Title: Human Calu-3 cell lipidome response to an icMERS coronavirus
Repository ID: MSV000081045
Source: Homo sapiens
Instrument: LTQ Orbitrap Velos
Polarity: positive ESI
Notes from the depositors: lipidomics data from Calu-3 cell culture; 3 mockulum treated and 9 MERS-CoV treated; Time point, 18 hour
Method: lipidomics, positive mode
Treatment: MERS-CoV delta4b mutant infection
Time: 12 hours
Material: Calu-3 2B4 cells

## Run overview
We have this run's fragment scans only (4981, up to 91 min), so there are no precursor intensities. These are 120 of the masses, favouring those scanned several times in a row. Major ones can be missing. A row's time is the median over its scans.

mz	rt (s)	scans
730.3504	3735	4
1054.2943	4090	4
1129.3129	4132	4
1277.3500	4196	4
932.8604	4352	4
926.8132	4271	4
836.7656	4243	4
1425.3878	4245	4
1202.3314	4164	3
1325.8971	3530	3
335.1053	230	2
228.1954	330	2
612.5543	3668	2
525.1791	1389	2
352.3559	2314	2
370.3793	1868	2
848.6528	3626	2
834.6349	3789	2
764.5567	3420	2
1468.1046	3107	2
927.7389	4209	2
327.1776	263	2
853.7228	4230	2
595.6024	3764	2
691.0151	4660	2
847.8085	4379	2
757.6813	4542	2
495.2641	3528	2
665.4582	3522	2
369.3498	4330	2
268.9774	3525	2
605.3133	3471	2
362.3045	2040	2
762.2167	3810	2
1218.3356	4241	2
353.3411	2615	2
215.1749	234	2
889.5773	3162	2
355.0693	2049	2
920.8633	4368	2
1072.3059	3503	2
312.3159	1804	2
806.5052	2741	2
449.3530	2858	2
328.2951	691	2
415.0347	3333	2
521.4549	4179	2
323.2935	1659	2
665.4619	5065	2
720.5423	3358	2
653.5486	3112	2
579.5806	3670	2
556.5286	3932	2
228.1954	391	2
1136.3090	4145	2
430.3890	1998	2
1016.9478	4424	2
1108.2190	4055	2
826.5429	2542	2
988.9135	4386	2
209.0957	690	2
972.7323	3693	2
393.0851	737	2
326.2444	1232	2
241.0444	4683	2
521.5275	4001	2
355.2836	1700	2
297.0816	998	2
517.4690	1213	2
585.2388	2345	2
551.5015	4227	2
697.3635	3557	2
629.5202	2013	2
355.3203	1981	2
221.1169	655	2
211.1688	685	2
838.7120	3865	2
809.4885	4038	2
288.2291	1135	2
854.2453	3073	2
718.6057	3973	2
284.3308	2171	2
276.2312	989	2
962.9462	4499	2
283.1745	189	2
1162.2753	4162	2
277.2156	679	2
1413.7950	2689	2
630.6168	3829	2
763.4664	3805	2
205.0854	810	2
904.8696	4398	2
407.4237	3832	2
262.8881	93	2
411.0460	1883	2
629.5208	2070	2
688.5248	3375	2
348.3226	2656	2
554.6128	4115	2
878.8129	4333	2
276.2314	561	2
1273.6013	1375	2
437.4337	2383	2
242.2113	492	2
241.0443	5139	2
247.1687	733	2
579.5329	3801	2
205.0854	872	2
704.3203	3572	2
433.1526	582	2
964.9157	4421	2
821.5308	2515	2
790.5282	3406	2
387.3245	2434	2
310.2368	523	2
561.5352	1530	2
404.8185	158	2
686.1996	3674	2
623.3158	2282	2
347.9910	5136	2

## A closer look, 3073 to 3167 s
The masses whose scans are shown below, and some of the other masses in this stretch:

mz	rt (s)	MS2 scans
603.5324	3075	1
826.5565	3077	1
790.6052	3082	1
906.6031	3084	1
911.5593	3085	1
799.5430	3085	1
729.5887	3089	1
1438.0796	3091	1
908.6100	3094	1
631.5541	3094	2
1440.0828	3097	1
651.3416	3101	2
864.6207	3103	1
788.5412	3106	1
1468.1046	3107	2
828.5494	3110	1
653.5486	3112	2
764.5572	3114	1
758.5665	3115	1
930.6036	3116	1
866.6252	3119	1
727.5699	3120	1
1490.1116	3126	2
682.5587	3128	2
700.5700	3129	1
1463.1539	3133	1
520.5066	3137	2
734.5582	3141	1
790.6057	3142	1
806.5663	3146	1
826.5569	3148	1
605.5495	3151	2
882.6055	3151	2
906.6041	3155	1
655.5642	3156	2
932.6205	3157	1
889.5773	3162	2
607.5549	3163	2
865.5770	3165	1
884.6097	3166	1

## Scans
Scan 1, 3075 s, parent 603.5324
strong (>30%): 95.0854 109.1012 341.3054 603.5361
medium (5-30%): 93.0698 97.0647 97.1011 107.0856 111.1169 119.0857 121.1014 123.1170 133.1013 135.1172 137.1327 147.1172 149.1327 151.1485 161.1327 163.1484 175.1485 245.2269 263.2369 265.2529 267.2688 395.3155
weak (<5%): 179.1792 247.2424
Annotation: Likely formula C39H72O5 ([M+H-H2O]+, ion C39H71O4+). Class: Glycerolipids.
Assigned peaks:
603.5361 C39H71O4+ precursor
395.3155 C24H43O4+
341.3054 C21H41O3+
267.2688 C18H35O+
265.2529 C18H33O+
263.2369 C18H31O+
247.2424 C18H31+
245.2269 C18H29+
179.1792 C13H23+
175.1485 C13H19+
163.1484 C12H19+
161.1327 C12H17+
151.1485 C11H19+
149.1327 C11H17+
147.1172 C11H15+
137.1327 C10H17+
135.1172 C10H15+
133.1013 C10H13+
123.1170 C9H15+
121.1014 C9H13+
119.0857 C9H11+
111.1169 C8H15+
109.1012 C8H13+
107.0856 C8H11+
97.1011 C7H13+
97.0647 C6H9O+
95.0854 C7H11+
93.0698 C7H9+

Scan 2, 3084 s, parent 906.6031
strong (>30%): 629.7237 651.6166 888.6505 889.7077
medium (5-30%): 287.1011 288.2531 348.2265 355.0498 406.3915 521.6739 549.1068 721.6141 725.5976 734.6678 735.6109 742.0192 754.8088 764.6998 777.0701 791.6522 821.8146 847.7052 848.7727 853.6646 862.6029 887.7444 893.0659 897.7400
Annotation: Tentative composition C47H89NO13P+. This scan alone may not settle the call. Some main peaks are unassigned, so the spectrum may be mixed.

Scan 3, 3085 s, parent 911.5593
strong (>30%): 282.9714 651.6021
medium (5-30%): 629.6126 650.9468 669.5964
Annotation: Likely the lipid PI 38:3 (C47H85O13P, [M+Na]+). This scan alone may not settle the call.

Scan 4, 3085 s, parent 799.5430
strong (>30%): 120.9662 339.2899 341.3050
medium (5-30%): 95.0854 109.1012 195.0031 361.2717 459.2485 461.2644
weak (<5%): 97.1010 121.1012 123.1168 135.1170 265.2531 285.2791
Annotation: Tentative composition C42H81NaO10P+.
Assigned peaks:
461.2644 C21H43NaO7P+
459.2485 C21H41NaO7P+
361.2717 C21H38NaO3+
341.3050 C21H41O3+
339.2899 C21H39O3+
285.2791 C18H37O2+
195.0031 C3H9NaO6P+
109.1012 C8H13+
97.1010 C7H13+
95.0854 C7H11+

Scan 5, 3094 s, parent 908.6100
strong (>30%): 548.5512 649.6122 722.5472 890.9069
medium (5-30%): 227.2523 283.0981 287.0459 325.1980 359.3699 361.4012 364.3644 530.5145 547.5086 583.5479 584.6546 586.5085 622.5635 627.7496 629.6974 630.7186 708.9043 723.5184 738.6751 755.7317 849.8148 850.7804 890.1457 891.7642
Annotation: Tentative composition C47H89NO13P+. The selected precursor is its M+2 isotope peak.

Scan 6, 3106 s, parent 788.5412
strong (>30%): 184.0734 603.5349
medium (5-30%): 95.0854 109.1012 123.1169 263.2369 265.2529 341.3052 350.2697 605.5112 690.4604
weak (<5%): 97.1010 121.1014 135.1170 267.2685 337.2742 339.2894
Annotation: Likely formula C42H78NO10P ([M+H]+, ion C42H79NO10P+). Class: Glycerophospholipids.
Assigned peaks:
690.4604 C40H67O7P+•
603.5349 C39H71O4+
350.2697 C21H36NO3+
341.3052 C21H41O3+
339.2894 C21H39O3+
337.2742 C21H37O3+
265.2529 C18H33O+
263.2369 C18H31O+
184.0734 C5H15NO4P+
135.1170 C10H15+
123.1169 C9H15+
121.1014 C9H13+
109.1012 C8H13+
97.1010 C7H13+
95.0854 C7H11+

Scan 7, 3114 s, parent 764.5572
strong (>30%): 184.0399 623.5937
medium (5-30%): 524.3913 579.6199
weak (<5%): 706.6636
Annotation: Tentative composition C44H79NO7P+. Another ion of the same compound would help confirm this.
Assigned peaks:
184.0399 C11H6NO2+

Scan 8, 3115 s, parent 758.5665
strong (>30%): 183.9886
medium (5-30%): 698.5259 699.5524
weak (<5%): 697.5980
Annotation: Composition C42H81NO8P+; not identified further.

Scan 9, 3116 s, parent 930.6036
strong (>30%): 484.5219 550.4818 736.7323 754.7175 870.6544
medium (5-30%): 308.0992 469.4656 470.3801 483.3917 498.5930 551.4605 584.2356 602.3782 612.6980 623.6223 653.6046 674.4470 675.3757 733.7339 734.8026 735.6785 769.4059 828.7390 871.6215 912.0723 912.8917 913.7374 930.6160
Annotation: Tentative composition C49H89NO13P+. Some main peaks are unassigned, so the spectrum may be mixed.

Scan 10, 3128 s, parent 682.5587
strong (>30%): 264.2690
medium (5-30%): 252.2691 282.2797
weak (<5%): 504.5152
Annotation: Likely the lipid HexCer 34:1;O2 (C40H77NO8, [M+H-H2O]+).
Assigned peaks:
282.2797 C18H36NO+
264.2690 C18H34N+
252.2691 C17H34N+

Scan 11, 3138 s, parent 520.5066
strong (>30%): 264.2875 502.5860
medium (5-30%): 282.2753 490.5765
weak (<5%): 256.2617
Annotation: Tentative composition C34H66NO2+. Some main peaks are unassigned, so the spectrum may be mixed.

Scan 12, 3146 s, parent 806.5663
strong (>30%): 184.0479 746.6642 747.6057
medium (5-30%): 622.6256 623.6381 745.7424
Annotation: Tentative composition C46H81NO8P+. Some main peaks are unassigned, so the spectrum may be mixed.

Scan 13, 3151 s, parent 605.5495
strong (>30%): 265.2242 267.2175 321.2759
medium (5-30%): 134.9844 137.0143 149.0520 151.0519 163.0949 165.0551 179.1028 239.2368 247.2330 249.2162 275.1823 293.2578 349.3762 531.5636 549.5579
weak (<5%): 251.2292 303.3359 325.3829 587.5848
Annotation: Composition C39H73O4+; not identified further. This scan alone may not settle the call. Some main peaks are unassigned, so the spectrum may be mixed.

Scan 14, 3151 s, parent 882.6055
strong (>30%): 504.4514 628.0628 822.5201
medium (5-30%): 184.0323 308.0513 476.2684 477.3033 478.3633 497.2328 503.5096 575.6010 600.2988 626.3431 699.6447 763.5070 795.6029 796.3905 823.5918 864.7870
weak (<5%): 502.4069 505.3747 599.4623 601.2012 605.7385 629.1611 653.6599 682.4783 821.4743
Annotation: Tentative composition C45H89NO13P+. Another ion of the same compound would help confirm this.

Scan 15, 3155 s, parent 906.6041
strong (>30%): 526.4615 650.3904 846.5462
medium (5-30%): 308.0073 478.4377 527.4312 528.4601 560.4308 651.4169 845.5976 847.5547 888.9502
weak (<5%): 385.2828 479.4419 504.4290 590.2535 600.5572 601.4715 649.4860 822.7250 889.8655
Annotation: Tentative composition C47H89NO13P+. This scan alone may not settle the call.
Assigned peaks:
847.5547 C44H82NO12P+•
650.3904 C28H61NO13P+
560.4308 C34H58NO5+
527.4312 C31H59O6+
526.4615 C35H60NO2+
478.4377 C27H61NO3P+
308.0073 C13H9O7P+•

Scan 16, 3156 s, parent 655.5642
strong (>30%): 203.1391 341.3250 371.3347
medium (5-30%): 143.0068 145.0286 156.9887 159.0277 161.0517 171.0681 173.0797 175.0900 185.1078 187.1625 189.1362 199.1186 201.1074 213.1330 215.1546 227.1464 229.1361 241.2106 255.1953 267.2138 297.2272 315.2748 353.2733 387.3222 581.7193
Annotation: Composition C43H75O4+; not identified further. This scan alone may not settle the call. Some main peaks are unassigned, so the spectrum may be mixed.

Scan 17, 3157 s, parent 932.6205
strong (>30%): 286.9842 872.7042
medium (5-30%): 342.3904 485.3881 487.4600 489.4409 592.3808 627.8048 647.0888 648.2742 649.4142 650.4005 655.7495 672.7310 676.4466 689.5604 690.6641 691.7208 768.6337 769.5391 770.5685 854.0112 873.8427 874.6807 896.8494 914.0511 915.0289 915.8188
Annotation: Tentative composition C49H91NO13P+. This scan alone may not settle the call.

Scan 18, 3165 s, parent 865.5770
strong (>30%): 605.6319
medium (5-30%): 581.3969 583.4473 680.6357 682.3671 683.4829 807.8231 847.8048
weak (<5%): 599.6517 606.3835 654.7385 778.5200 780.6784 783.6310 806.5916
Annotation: Tentative composition C45H86O13P+. Another ion of the same compound would help confirm this. Some main peaks are unassigned, so the spectrum may be mixed.

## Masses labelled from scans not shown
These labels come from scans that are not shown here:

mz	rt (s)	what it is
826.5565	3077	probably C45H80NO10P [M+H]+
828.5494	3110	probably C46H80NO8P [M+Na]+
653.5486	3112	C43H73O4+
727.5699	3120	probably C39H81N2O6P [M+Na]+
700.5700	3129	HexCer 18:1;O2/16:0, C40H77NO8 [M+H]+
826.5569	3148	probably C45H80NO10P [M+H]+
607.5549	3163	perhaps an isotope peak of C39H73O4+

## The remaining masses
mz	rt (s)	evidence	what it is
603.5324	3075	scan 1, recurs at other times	probably C39H72O5 [M+H-H2O]+ (perhaps background, or a peak's tail)
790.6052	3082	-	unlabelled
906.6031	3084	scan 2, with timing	probably [M+NH4]+ of the molecule that gives 911.5593 (likely PI 38:3)
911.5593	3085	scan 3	likely PI 38:3, C47H85O13P [M+Na]+
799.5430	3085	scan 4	tentatively C42H81NaO10P+
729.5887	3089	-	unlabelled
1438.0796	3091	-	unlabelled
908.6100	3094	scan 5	perhaps an isotope peak of C47H89NO13P+
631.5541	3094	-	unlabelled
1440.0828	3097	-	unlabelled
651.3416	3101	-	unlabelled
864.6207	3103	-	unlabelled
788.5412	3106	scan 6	probably C42H78NO10P [M+H]+
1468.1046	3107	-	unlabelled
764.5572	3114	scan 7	tentatively C44H79NO7P+
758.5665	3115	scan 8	probably C42H81NO8P+
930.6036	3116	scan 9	tentatively C49H89NO13P+ (the spectrum may be mixed)
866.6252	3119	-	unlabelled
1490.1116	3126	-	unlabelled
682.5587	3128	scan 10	likely HexCer 34:1;O2, C40H77NO8 [M+H-H2O]+
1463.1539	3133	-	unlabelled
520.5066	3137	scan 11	tentatively C34H66NO2+ (the spectrum may be mixed)
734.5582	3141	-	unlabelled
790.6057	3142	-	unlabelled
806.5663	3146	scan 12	tentatively C46H81NO8P+ (the spectrum may be mixed)
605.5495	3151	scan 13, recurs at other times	probably C39H73O4+ (the spectrum may be mixed) (perhaps background, or a peak's tail)
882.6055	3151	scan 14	tentatively C45H89NO13P+
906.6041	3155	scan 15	tentatively C47H89NO13P+
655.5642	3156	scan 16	probably C43H75O4+ (the spectrum may be mixed)
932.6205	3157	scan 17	tentatively C49H91NO13P+
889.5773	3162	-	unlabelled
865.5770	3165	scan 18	tentatively C45H86O13P+ (the spectrum may be mixed)
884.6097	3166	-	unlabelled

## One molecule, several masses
- At 3085 s, 2 masses probably come from one molecule, likely PI 38:3 (C47H85O13P): 911.5593 [M+Na]+ and 906.6031 [M+NH4]+.